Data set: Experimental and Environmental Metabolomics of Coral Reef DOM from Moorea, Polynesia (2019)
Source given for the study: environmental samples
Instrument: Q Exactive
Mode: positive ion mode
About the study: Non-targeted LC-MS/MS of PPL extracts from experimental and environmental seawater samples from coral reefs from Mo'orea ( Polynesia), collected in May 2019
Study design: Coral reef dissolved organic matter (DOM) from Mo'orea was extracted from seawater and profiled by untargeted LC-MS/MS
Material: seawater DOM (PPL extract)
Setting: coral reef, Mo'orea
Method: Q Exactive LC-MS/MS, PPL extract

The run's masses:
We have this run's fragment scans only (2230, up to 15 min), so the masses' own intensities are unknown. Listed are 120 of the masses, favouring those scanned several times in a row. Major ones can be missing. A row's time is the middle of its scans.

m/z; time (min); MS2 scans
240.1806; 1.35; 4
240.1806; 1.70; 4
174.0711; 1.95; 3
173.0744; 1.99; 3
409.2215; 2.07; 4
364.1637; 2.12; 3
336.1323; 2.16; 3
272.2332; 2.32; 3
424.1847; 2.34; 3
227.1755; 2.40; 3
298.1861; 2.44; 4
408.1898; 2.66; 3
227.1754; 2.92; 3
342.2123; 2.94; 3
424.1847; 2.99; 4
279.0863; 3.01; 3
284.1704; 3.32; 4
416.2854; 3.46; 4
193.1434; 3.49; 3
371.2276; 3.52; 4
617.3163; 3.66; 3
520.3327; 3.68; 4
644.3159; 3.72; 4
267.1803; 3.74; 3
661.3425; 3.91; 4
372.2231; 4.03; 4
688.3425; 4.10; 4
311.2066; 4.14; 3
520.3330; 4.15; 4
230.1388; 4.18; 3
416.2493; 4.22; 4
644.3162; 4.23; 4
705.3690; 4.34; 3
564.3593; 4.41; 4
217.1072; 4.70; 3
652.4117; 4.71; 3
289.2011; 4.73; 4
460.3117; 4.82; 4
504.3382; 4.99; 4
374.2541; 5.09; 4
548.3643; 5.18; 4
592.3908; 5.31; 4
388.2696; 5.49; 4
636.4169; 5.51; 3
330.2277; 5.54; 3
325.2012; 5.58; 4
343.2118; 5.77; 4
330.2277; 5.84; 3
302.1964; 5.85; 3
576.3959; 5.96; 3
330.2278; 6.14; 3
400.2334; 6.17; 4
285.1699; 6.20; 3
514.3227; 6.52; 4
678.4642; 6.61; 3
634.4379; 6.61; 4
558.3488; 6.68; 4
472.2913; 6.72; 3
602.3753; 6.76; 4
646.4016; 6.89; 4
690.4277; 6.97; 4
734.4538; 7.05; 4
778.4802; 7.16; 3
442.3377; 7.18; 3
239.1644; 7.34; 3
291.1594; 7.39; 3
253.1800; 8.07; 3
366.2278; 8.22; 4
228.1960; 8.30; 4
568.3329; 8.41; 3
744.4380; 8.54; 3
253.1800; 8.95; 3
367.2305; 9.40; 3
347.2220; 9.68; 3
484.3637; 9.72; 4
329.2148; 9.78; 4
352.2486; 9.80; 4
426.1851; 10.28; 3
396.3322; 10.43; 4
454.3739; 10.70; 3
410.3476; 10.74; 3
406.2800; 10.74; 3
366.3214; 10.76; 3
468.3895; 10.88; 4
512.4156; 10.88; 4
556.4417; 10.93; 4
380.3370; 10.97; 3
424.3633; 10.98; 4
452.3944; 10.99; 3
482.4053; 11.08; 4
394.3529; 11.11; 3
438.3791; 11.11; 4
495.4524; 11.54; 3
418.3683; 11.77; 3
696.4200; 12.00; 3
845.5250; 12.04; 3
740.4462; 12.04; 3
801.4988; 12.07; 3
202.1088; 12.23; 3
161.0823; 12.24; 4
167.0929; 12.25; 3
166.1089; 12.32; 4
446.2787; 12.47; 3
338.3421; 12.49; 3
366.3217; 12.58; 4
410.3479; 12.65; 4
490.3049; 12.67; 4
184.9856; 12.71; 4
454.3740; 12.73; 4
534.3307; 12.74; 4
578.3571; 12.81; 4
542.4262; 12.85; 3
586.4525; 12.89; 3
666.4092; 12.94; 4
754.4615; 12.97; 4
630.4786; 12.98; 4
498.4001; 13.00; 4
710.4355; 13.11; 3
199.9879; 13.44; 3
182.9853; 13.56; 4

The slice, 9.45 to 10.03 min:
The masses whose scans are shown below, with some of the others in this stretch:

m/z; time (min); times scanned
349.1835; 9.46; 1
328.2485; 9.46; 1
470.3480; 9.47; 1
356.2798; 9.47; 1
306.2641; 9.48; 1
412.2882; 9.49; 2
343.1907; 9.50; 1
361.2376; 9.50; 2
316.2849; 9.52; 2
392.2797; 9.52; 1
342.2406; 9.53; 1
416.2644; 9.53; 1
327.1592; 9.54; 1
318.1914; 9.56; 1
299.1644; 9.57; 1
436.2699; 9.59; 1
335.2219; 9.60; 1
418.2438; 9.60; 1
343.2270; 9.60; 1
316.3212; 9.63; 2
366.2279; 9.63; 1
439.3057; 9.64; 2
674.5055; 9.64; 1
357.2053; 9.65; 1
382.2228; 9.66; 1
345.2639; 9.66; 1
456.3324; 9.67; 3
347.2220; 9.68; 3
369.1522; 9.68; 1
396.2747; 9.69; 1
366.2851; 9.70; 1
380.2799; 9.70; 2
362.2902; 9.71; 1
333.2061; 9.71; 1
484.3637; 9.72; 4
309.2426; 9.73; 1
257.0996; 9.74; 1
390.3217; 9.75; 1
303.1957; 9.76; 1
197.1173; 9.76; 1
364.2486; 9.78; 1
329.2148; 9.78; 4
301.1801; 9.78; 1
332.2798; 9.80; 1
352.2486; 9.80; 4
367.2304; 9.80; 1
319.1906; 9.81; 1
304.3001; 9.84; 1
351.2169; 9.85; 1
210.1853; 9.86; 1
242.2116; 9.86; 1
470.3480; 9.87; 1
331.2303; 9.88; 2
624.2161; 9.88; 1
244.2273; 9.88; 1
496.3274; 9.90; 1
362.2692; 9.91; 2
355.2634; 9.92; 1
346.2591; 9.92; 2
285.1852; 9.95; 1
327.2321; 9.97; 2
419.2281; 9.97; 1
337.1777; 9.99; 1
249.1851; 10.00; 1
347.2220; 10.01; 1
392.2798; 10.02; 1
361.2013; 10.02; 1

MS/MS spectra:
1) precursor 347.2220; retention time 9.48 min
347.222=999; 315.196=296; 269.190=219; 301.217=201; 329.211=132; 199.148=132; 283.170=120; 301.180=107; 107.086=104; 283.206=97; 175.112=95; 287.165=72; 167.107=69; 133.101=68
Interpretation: Ion C21H31O4+, likely [M+H]+ of C21H30O4; structure open.
Assigned peaks: 347.222 C21H31O4+ (precursor); 329.211 C21H29O3+ loss of H2O; 315.196 C20H27O3+ loss of CH4O; 301.217 C20H29O2+ loss of CH2O2; 301.180 C19H25O3+ loss of C2H6O; 287.165 C18H23O3+ loss of C3H8O; 283.206 C20H27O+ loss of CH2O2 + H2O; 283.170 C19H23O2+; 269.190 C19H25O+ loss of C2H6O3; 199.148 C15H19+; 175.112 C12H15O+; 167.107 C10H15O2+; 107.086 C8H11+

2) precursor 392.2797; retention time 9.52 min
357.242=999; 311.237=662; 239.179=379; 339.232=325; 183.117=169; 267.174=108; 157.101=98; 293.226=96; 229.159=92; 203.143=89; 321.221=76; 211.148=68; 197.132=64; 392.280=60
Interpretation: Ion C23H38NO4+, likely [M+NH4]+ of C23H34O4; structure open.
Assigned peaks: 392.280 C23H38NO4+ (precursor); 357.242 C23H33O3+ loss of H2O + NH3; 339.232 C23H31O2+ loss of 2 H2O + NH3; 321.221 C23H29O+; 311.237 C22H31O+; 293.226 C22H29+; 229.159 C16H21O+; 211.148 C16H19+; 203.143 C14H19O+; 197.132 C15H17+; 183.117 C14H15+; 157.101 C12H13+

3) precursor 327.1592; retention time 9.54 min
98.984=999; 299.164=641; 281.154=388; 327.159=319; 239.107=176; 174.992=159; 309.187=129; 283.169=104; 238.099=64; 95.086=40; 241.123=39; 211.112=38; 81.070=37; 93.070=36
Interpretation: Best ion formula, uncertain: C20H23O4+.
Assigned peaks: 327.159 C20H23O4+ (precursor); 299.164 C19H23O3+ loss of CO; 283.169 C19H23O2+ loss of CO2; 281.154 C19H21O2+ loss of CH2O2; 239.107 C16H15O2+ loss of C4H8O2

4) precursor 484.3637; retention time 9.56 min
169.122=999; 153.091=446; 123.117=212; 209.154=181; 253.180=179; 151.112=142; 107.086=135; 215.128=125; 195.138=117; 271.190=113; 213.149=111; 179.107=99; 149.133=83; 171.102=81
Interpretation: Composition C27H50NO6+; not identified further.
Assigned peaks: 271.190 C15H27O4+; 253.180 C15H25O3+; 215.128 C11H19O4+; 213.149 C12H21O3+; 209.154 C13H21O2+; 195.138 C12H19O2+; 179.107 C11H15O2+; 171.102 C9H15O3+; 169.122 C10H17O2+; 153.091 C9H13O2+; 151.112 C10H15O+; 149.133 C11H17+; 123.117 C9H15+; 107.086 C8H11+

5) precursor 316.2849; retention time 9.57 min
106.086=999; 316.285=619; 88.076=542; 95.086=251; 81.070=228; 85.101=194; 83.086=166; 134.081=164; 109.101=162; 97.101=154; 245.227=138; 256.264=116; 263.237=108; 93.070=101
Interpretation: Composition C18H38NO3+; not identified further.
Assigned peaks: 316.285 C18H38NO3+ (precursor); 263.237 C18H31O+ loss of 2 H2O + NH3; 256.264 C16H34NO+ loss of C2H4O2; 245.227 C18H29+; 109.101 C8H13+; 97.101 C7H13+; 95.086 C7H11+; 93.070 C7H9+; 85.101 C6H13+; 83.086 C6H11+; 81.070 C6H9+

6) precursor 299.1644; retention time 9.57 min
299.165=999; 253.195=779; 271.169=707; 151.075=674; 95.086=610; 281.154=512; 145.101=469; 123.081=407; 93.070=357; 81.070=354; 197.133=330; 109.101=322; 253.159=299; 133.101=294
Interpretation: Composition C19H23O3+; not identified further.
Assigned peaks: 299.165 C19H23O3+ (precursor); 281.154 C19H21O2+ loss of H2O; 271.169 C18H23O2+ loss of CO; 253.159 C18H21O+ loss of CH2O2; 197.133 C15H17+; 151.075 C9H11O2+; 145.101 C11H13+; 123.081 C8H11O+; 109.101 C8H13+; 95.086 C7H11+; 93.070 C7H9+; 81.070 C6H9+

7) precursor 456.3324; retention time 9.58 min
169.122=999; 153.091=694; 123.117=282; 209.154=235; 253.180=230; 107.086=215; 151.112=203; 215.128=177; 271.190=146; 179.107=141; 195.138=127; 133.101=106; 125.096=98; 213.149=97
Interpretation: Ion C25H46NO6+, likely [M+NH4]+ of C25H42O6; structure open.
Assigned peaks: 271.190 C15H27O4+; 253.180 C15H25O3+; 215.128 C11H19O4+; 213.149 C12H21O3+; 209.154 C13H21O2+; 195.138 C12H19O2+; 179.107 C11H15O2+; 169.122 C10H17O2+; 153.091 C9H13O2+; 151.112 C10H15O+; 125.096 C8H13O+; 123.117 C9H15+; 107.086 C8H11+

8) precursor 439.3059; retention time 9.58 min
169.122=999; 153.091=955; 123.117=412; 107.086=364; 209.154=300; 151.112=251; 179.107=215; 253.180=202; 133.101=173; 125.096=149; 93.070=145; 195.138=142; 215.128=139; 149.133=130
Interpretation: Appears at about the same time as scan 7, and the two masses fit one molecule, C25H42O6, as [M+NH4]+ there and [M+H]+ here. The ion is then C25H43O6+.
Assigned peaks: 253.180 C15H25O3+; 215.128 C11H19O4+; 209.154 C13H21O2+; 195.138 C12H19O2+; 179.107 C11H15O2+; 169.122 C10H17O2+; 153.091 C9H13O2+; 151.112 C10H15O+; 149.133 C11H17+; 125.096 C8H13O+; 123.117 C9H15+; 107.086 C8H11+; 93.070 C7H9+

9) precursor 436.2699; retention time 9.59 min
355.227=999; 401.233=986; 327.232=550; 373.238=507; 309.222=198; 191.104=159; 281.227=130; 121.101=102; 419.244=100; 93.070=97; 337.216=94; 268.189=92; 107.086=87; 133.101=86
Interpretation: [M+NH4]+ of C24H34O6; a weak lead is CC(C)C1=CC23CCC4C(C)(C(=O)O)CCCC4(C)C2CC1C(C(=O)O)C3C(=O)O or something close to it.
Assigned peaks: 419.244 C24H35O6+ loss of NH3; 401.233 C24H33O5+ loss of H2O + NH3; 373.238 C23H33O4+ loss of CH5NO2; 355.227 C23H31O3+; 337.216 C23H29O2+; 327.232 C22H31O2+; 309.222 C22H29O+; 281.227 C21H29+; 121.101 C9H13+; 107.086 C8H11+; 93.070 C7H9+
Ranked candidates for C24H34O6 [M+NH4]+: CC(C)C1=CC23CCC4C(C)(C(=O)O)CCCC4(C)C2CC1C(C(=O)O)C3C(=O)O, p=36%; CC(C)C1=CC23CCC4C(C)(C(=O)O)CCCC4(C)C2CC1C(OC=O)C3C(=O)O, p=6%; CC(C)C12C=C3C(CC4C(C)(C(=O)O)CCCC4(C)C3CC1)C(C(=O)O)C2C(=O)O, p=4%; none of these, p=54%

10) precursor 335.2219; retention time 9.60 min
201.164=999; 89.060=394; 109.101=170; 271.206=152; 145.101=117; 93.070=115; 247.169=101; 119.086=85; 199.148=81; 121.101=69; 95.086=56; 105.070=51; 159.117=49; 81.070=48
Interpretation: Composition C20H31O4+; not identified further.
Assigned peaks: 271.206 C19H27O+ loss of CH2O2 + H2O; 247.169 C16H23O2+ loss of C4H8O2; 201.164 C15H21+; 199.148 C15H19+; 159.117 C12H15+; 145.101 C11H13+; 121.101 C9H13+; 119.086 C9H11+; 109.101 C8H13+; 105.070 C8H9+; 95.086 C7H11+; 93.070 C7H9+; 81.070 C6H9+

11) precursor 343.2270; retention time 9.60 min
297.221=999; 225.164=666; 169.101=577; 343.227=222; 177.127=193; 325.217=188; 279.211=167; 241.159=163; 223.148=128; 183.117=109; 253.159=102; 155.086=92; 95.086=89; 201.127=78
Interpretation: Composition C22H31O3+; not identified further.
Assigned peaks: 343.227 C22H31O3+ (precursor); 325.217 C22H29O2+ loss of H2O; 297.221 C21H29O+ loss of CH2O2; 279.211 C21H27+ loss of CH2O2 + H2O; 253.159 C18H21O+ loss of C4H10O2; 241.159 C17H21O+; 225.164 C17H21+; 223.148 C17H19+; 201.127 C14H17O+; 183.117 C14H15+; 177.127 C12H17O+; 169.101 C13H13+; 155.086 C12H11+; 95.086 C7H11+

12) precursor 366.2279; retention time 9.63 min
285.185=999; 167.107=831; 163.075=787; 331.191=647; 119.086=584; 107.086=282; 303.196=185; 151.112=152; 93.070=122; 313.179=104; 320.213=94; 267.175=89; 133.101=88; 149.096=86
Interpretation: Composition C20H32NO5+; not identified further.
Assigned peaks: 331.191 C20H27O4+ loss of H2O + NH3; 303.196 C19H27O3+ loss of CH5NO2; 285.185 C19H25O2+; 267.175 C19H23O+; 167.107 C10H15O2+; 163.075 C10H11O2+; 151.112 C10H15O+; 149.096 C10H13O+; 119.086 C9H11+; 107.086 C8H11+; 93.070 C7H9+

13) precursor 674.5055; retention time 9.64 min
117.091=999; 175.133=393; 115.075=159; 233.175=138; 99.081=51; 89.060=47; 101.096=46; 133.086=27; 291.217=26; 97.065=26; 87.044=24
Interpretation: [M+NH4]+ of C33H68O12, probably PPG (11), CC(O)COC(C)COC(C)COC(C)COC(C)COC(C)COC(C)COC(C)COC(C)COC(C)COC(C)CO. Likely class: Organooxygen compounds.
Assigned peaks: 233.175 C12H25O4+; 175.133 C9H19O3+; 117.091 C6H13O2+; 115.075 C6H11O2+; 101.096 C6H13O+; 99.081 C6H11O+; 89.060 C4H9O2+ (*COC(C)CO)
Ranked candidates for C33H68O12 [M+NH4]+: PPG (11), CC(O)COC(C)COC(C)COC(C)COC(C)COC(C)COC(C)COC(C)COC(C)COC(C)COC(C)CO, p=71%; none of these, p=29%

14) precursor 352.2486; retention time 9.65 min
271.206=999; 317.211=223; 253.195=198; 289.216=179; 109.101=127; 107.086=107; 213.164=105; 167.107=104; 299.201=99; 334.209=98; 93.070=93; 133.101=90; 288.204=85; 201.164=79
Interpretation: Ion C20H34NO4+, likely [M+NH4]+ of C20H30O4; structure open.
Assigned peaks: 317.211 C20H29O3+ loss of H2O + NH3; 299.201 C20H27O2+ loss of 2 H2O + NH3; 289.216 C19H29O2+ loss of CH5NO2; 271.206 C19H27O+; 253.195 C19H25+; 201.164 C15H21+; 167.107 C10H15O2+; 109.101 C8H13+; 107.086 C8H11+; 93.070 C7H9+

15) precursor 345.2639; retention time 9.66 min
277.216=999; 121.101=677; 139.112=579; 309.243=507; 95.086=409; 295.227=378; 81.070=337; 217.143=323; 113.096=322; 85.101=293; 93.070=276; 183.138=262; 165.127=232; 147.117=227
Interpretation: Tentatively the lipid FA 18:1;O3 methyl ester (C19H36O5, [M+H]+).
Assigned peaks: 309.243 C19H33O3+ loss of 2 H2O; 295.227 C18H31O3+; 277.216 C18H29O2+; 217.143 C11H21O4+; 183.138 C11H19O2+; 165.127 C11H17O+; 147.117 C11H15+; 139.112 C9H15O+; 121.101 C9H13+; 113.096 C7H13O+; 95.086 C7H11+; 93.070 C7H9+; 85.101 C6H13+; 81.070 C6H9+

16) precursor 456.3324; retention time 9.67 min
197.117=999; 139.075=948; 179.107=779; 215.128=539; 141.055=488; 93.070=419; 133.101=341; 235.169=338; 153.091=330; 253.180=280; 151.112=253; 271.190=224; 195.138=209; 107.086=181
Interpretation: Composition C25H46NO6+; not identified further.
Assigned peaks: 271.190 C15H27O4+; 253.180 C15H25O3+; 235.169 C15H23O2+; 215.128 C11H19O4+; 197.117 C11H17O3+; 195.138 C12H19O2+; 179.107 C11H15O2+; 153.091 C9H13O2+; 151.112 C10H15O+; 141.055 C7H9O3+; 139.075 C8H11O2+; 107.086 C8H11+; 93.070 C7H9+

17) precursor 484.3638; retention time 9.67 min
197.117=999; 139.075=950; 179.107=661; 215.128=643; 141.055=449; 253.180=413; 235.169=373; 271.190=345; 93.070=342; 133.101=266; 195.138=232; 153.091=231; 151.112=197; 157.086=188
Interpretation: Composition C27H50NO6+; not identified further.
Assigned peaks: 271.190 C15H27O4+; 253.180 C15H25O3+; 235.169 C15H23O2+; 215.128 C11H19O4+; 197.117 C11H17O3+; 195.138 C12H19O2+; 179.107 C11H15O2+; 157.086 C8H13O3+; 153.091 C9H13O2+; 151.112 C10H15O+; 141.055 C7H9O3+; 139.075 C8H11O2+; 93.070 C7H9+

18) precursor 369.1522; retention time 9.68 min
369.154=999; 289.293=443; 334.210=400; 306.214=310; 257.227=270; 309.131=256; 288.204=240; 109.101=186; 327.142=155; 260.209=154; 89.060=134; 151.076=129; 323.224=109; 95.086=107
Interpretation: Best ion formula, uncertain: C16H26NaO8+.

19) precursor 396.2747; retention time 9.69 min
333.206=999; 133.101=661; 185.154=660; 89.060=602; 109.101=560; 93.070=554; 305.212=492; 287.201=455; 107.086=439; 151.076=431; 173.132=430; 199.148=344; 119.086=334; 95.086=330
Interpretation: Composition C22H38NO5+; not identified further.
Assigned peaks: 333.206 C20H29O4+; 305.212 C19H29O3+ loss of C3H9NO2; 287.201 C19H27O2+; 199.148 C15H19+; 185.154 C11H21O2+; 173.132 C13H17+; 151.076 C9H11O2+; 119.086 C9H11+; 109.101 C8H13+; 107.086 C8H11+; 95.086 C7H11+; 93.070 C7H9+

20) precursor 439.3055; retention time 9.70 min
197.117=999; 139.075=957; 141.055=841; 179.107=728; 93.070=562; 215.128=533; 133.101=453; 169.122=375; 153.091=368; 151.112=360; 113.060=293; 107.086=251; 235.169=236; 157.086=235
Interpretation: Comes out with scan 7, and together they fit one molecule, C25H42O6, as [M+NH4]+ there and [M+H]+ here. That would make the ion C25H43O6+.
Assigned peaks: 235.169 C15H23O2+; 215.128 C11H19O4+; 197.117 C11H17O3+; 179.107 C11H15O2+; 169.122 C10H17O2+; 157.086 C8H13O3+; 153.091 C9H13O2+; 151.112 C10H15O+; 141.055 C7H9O3+; 139.075 C8H11O2+; 113.060 C6H9O2+; 107.086 C8H11+; 93.070 C7H9+
Ranked candidates for C25H42O6 [M+H]+: Herboxidiene, COC(C(C)O)C(C)C1OC1(C)CC(C)C=CC=C(C)C1OC(CC(=O)O)CCC1C, p=20%; COC1C(C)OC(C)(CC(C)C=CC=C(C)C2OC(CC(=O)O)CCC2C)C(O)C1C, p=5%; none of these, p=75%

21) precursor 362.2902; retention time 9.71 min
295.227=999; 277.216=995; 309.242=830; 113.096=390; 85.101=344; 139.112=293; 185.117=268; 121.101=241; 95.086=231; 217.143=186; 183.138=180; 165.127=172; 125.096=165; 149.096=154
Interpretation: Elutes with scan 15, and the two masses fit one molecule, C19H36O5, as [M+H]+ there and [M+NH4]+ here. Tentatively the lipid FA 18:1;O3 methyl ester (C19H36O5, [M+NH4]+).
Assigned peaks: 309.242 C19H33O3+ loss of 2 H2O + NH3; 295.227 C18H31O3+; 277.216 C18H29O2+; 217.143 C11H21O4+; 185.117 C10H17O3+; 183.138 C11H19O2+; 165.127 C11H17O+; 149.096 C10H13O+; 139.112 C9H15O+; 125.096 C8H13O+; 121.101 C9H13+; 113.096 C7H13O+; 95.086 C7H11+; 85.101 C6H13+

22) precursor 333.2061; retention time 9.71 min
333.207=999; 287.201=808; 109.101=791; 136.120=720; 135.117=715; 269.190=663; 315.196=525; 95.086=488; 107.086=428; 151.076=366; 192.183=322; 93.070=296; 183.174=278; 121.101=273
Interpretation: Ion C20H29O4+, likely [M+H]+ of C20H28O4; structure open.
Assigned peaks: 333.207 C20H29O4+ (precursor); 315.196 C20H27O3+ loss of H2O; 287.201 C19H27O2+ loss of CH2O2; 269.190 C19H25O+ loss of CH2O2 + H2O; 183.174 C12H23O+; 151.076 C9H11O2+; 135.117 C10H15+; 121.101 C9H13+; 109.101 C8H13+; 107.086 C8H11+; 95.086 C7H11+; 93.070 C7H9+

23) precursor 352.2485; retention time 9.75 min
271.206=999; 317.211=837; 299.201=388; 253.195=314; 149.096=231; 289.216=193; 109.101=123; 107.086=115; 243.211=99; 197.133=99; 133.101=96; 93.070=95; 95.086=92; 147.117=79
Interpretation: Ion C20H34NO4+, likely [M+NH4]+ of C20H30O4; structure open.
Assigned peaks: 317.211 C20H29O3+ loss of H2O + NH3; 299.201 C20H27O2+ loss of 2 H2O + NH3; 289.216 C19H29O2+ loss of CH5NO2; 271.206 C19H27O+; 253.195 C19H25+; 243.211 C18H27+; 149.096 C10H13O+; 147.117 C11H15+; 109.101 C8H13+; 107.086 C8H11+; 95.086 C7H11+; 93.070 C7H9+

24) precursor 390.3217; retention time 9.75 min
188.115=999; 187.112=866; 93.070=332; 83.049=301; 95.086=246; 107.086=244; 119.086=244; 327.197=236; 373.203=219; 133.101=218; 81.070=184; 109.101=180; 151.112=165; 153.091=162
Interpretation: Ion C21H44NO5+, likely [M+NH4]+ of C21H40O5; structure open. This scan alone may not settle the call.
Assigned peaks: 187.112 C13H15O+; 153.091 C9H13O2+; 151.112 C10H15O+; 119.086 C9H11+; 109.101 C8H13+; 107.086 C8H11+; 95.086 C7H11+; 93.070 C7H9+; 83.049 C5H7O+; 81.070 C6H9+

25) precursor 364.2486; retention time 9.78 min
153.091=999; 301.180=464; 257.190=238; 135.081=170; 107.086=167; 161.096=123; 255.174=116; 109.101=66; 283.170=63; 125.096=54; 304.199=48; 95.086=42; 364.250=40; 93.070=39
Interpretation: Composition C21H34NO4+; not identified further.
Assigned peaks: 364.250 C21H34NO4+ (precursor); 301.180 C19H25O3+; 283.170 C19H23O2+; 257.190 C18H25O+; 255.174 C18H23O+; 161.096 C11H13O+; 153.091 C9H13O2+; 135.081 C9H11O+; 125.096 C8H13O+; 109.101 C8H13+; 107.086 C8H11+; 95.086 C7H11+

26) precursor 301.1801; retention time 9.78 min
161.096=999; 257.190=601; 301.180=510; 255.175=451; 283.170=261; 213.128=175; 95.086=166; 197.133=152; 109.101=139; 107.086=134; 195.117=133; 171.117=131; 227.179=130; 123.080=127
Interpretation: Composition C19H25O3+; not identified further.
Assigned peaks: 301.180 C19H25O3+ (precursor); 283.170 C19H23O2+ loss of H2O; 257.190 C18H25O+ loss of CO2; 255.175 C18H23O+ loss of CH2O2; 227.179 C17H23+ loss of C2H2O3; 213.128 C15H17O+ loss of C4H8O2; 197.133 C15H17+; 195.117 C15H15+; 171.117 C13H15+; 161.096 C11H13O+; 123.080 C8H11O+; 109.101 C8H13+; 107.086 C8H11+; 95.086 C7H11+

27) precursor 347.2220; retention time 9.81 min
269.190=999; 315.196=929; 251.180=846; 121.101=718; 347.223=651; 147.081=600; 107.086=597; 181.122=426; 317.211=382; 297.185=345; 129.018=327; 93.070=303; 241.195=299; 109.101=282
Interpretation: Ion C21H31O4+, likely [M+H]+ of C21H30O4; structure open.
Assigned peaks: 347.223 C21H31O4+ (precursor); 317.211 C20H29O3+ loss of CH2O; 315.196 C20H27O3+ loss of CH4O; 297.185 C20H25O2+; 269.190 C19H25O+ loss of C2H6O3; 251.180 C19H23+; 241.195 C18H25+; 181.122 C11H17O2+; 147.081 C10H11O+; 129.018 C5H5O4+; 121.101 C9H13+; 109.101 C8H13+; 107.086 C8H11+; 93.070 C7H9+

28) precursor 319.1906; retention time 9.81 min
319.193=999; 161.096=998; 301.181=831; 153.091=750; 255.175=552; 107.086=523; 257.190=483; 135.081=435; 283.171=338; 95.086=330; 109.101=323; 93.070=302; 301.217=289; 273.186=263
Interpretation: Precursor loses H2O to 301.181, 2 H2O to 283.171, CH2O2 to 273.186, CH2O2 + H2O to 255.175. Low-mass fragments fit 153.091 C9H13O2+, 135.081 C9H11O+, 109.101 C8H13+, 107.086 C8H11+, 95.086 C7H11+, 93.070 C7H9+. No confident formula. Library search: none.

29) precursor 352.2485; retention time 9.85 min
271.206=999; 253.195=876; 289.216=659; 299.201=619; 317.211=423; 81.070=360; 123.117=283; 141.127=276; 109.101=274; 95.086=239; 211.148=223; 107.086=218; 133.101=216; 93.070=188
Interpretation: Composition C20H34NO4+; not identified further.
Assigned peaks: 317.211 C20H29O3+ loss of H2O + NH3; 299.201 C20H27O2+ loss of 2 H2O + NH3; 289.216 C19H29O2+ loss of CH5NO2; 271.206 C19H27O+; 253.195 C19H25+; 141.127 C9H17O+; 123.117 C9H15+; 109.101 C8H13+; 107.086 C8H11+; 95.086 C7H11+; 93.070 C7H9+; 81.070 C6H9+

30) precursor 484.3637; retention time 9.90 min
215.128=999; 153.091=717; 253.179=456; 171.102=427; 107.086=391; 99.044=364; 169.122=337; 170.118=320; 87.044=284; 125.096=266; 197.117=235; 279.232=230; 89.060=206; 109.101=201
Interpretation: Composition C27H50NO6+; not identified further.
Assigned peaks: 279.232 C18H31O2+; 253.179 C15H25O3+; 215.128 C11H19O4+; 197.117 C11H17O3+; 171.102 C9H15O3+; 170.118 C9H16NO2+; 169.122 C10H17O2+; 153.091 C9H13O2+; 125.096 C8H13O+; 109.101 C8H13+; 107.086 C8H11+; 99.044 C5H7O2+; 87.044 C4H7O2+

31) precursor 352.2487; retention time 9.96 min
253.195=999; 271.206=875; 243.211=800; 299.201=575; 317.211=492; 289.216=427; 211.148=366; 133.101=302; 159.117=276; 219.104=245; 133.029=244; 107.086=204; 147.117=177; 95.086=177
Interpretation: Ion C20H34NO4+, likely [M+NH4]+ of C20H30O4; structure open.
Assigned peaks: 317.211 C20H29O3+ loss of H2O + NH3; 299.201 C20H27O2+ loss of 2 H2O + NH3; 289.216 C19H29O2+ loss of CH5NO2; 271.206 C19H27O+; 253.195 C19H25+; 243.211 C18H27+; 159.117 C12H15+; 147.117 C11H15+; 133.029 C8H5O2+; 107.086 C8H11+; 95.086 C7H11+

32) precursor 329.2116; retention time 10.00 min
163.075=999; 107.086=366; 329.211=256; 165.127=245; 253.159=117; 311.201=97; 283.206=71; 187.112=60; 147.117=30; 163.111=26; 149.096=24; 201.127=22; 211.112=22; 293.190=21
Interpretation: Composition C21H29O3+; not identified further.
Assigned peaks: 329.211 C21H29O3+ (precursor); 311.201 C21H27O2+ loss of H2O; 283.206 C20H27O+ loss of CH2O2; 253.159 C18H21O+ loss of C3H8O2; 187.112 C13H15O+; 165.127 C11H17O+; 163.075 C10H11O2+; 107.086 C8H11+

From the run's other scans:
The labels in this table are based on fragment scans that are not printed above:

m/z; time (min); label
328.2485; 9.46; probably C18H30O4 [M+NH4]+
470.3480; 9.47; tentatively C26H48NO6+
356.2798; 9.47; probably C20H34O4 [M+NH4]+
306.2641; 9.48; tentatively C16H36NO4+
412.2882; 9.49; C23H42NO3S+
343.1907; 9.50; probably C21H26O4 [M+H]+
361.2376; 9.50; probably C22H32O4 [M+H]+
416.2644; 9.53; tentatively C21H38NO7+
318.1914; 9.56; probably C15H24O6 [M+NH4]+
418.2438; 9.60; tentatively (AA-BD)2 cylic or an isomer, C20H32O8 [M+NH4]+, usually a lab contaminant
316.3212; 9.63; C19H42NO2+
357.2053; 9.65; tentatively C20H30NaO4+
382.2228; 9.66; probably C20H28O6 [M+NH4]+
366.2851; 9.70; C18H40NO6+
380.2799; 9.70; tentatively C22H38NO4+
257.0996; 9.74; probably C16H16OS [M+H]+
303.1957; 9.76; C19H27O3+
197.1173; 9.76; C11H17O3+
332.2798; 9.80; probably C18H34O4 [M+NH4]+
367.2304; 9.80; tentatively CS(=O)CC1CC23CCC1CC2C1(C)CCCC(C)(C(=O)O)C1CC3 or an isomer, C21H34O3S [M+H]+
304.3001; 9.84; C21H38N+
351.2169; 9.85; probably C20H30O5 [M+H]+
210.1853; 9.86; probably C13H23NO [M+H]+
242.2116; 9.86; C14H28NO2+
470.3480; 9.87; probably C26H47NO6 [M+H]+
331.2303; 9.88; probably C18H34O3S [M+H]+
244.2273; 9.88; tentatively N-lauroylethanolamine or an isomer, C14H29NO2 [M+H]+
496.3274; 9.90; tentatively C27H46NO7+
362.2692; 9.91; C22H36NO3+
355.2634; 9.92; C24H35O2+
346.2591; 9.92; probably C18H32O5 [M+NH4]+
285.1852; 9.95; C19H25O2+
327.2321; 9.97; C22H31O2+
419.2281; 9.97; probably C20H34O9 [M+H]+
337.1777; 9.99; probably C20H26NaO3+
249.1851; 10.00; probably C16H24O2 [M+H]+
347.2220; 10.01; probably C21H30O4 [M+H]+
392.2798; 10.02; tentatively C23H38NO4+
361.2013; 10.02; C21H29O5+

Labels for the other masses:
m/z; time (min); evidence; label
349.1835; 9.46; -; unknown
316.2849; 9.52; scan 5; C18H38NO3+
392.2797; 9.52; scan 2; probably C23H34O4 [M+NH4]+
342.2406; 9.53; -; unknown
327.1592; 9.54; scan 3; tentatively C20H23O4+
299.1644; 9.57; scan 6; C19H23O3+
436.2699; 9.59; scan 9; tentatively CC(C)C1=CC23CCC4C(C)(C(=O)O)CCCC4(C)C2CC1C(C(=O)O)C3C(=O)O or an isomer, C24H34O6 [M+NH4]+
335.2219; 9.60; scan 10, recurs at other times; C20H31O4+ (perhaps background, or a peak's tail)
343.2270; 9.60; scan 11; C22H31O3+
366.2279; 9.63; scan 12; C20H32NO5+
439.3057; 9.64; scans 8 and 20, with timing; probably [M+H]+ of the molecule that gives 456.3324 (C25H42O6)
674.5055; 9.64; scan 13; likely PPG (11), C33H68O12 [M+NH4]+, usually a lab contaminant
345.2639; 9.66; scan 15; tentatively FA 18:1;O3 methyl ester, C19H36O5 [M+H]+
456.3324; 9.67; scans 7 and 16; probably C25H42O6 [M+NH4]+
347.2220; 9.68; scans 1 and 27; probably C21H30O4 [M+H]+
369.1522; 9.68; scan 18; tentatively C16H26NaO8+
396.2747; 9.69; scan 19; C22H38NO5+
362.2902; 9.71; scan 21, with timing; probably [M+NH4]+ of the molecule that gives 345.2639 (tentatively FA 18:1;O3 methyl ester)
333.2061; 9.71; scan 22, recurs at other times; probably C20H28O4 [M+H]+ (perhaps background, or a peak's tail)
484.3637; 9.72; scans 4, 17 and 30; C27H50NO6+
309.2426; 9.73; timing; probably [M+H-2H2O]+ of the molecule that gives 345.2639 (tentatively FA 18:1;O3 methyl ester)
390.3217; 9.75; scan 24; probably C21H40O5 [M+NH4]+
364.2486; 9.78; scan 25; C21H34NO4+
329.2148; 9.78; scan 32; C21H29O3+
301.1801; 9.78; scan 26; C19H25O3+
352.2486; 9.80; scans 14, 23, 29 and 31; probably C20H30O4 [M+NH4]+
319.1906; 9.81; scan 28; unknown
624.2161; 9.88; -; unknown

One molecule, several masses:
- At 9.66 min, 3 masses probably come from one molecule, tentatively FA 18:1;O3 methyl ester (C19H36O5): 345.2639 [M+H]+, 362.2902 [M+NH4]+ and 309.2426 [M+H-2H2O]+.
- At 9.67 min, 2 masses probably come from one molecule, C25H42O6: 456.3324 [M+NH4]+ and 439.3057 [M+H]+.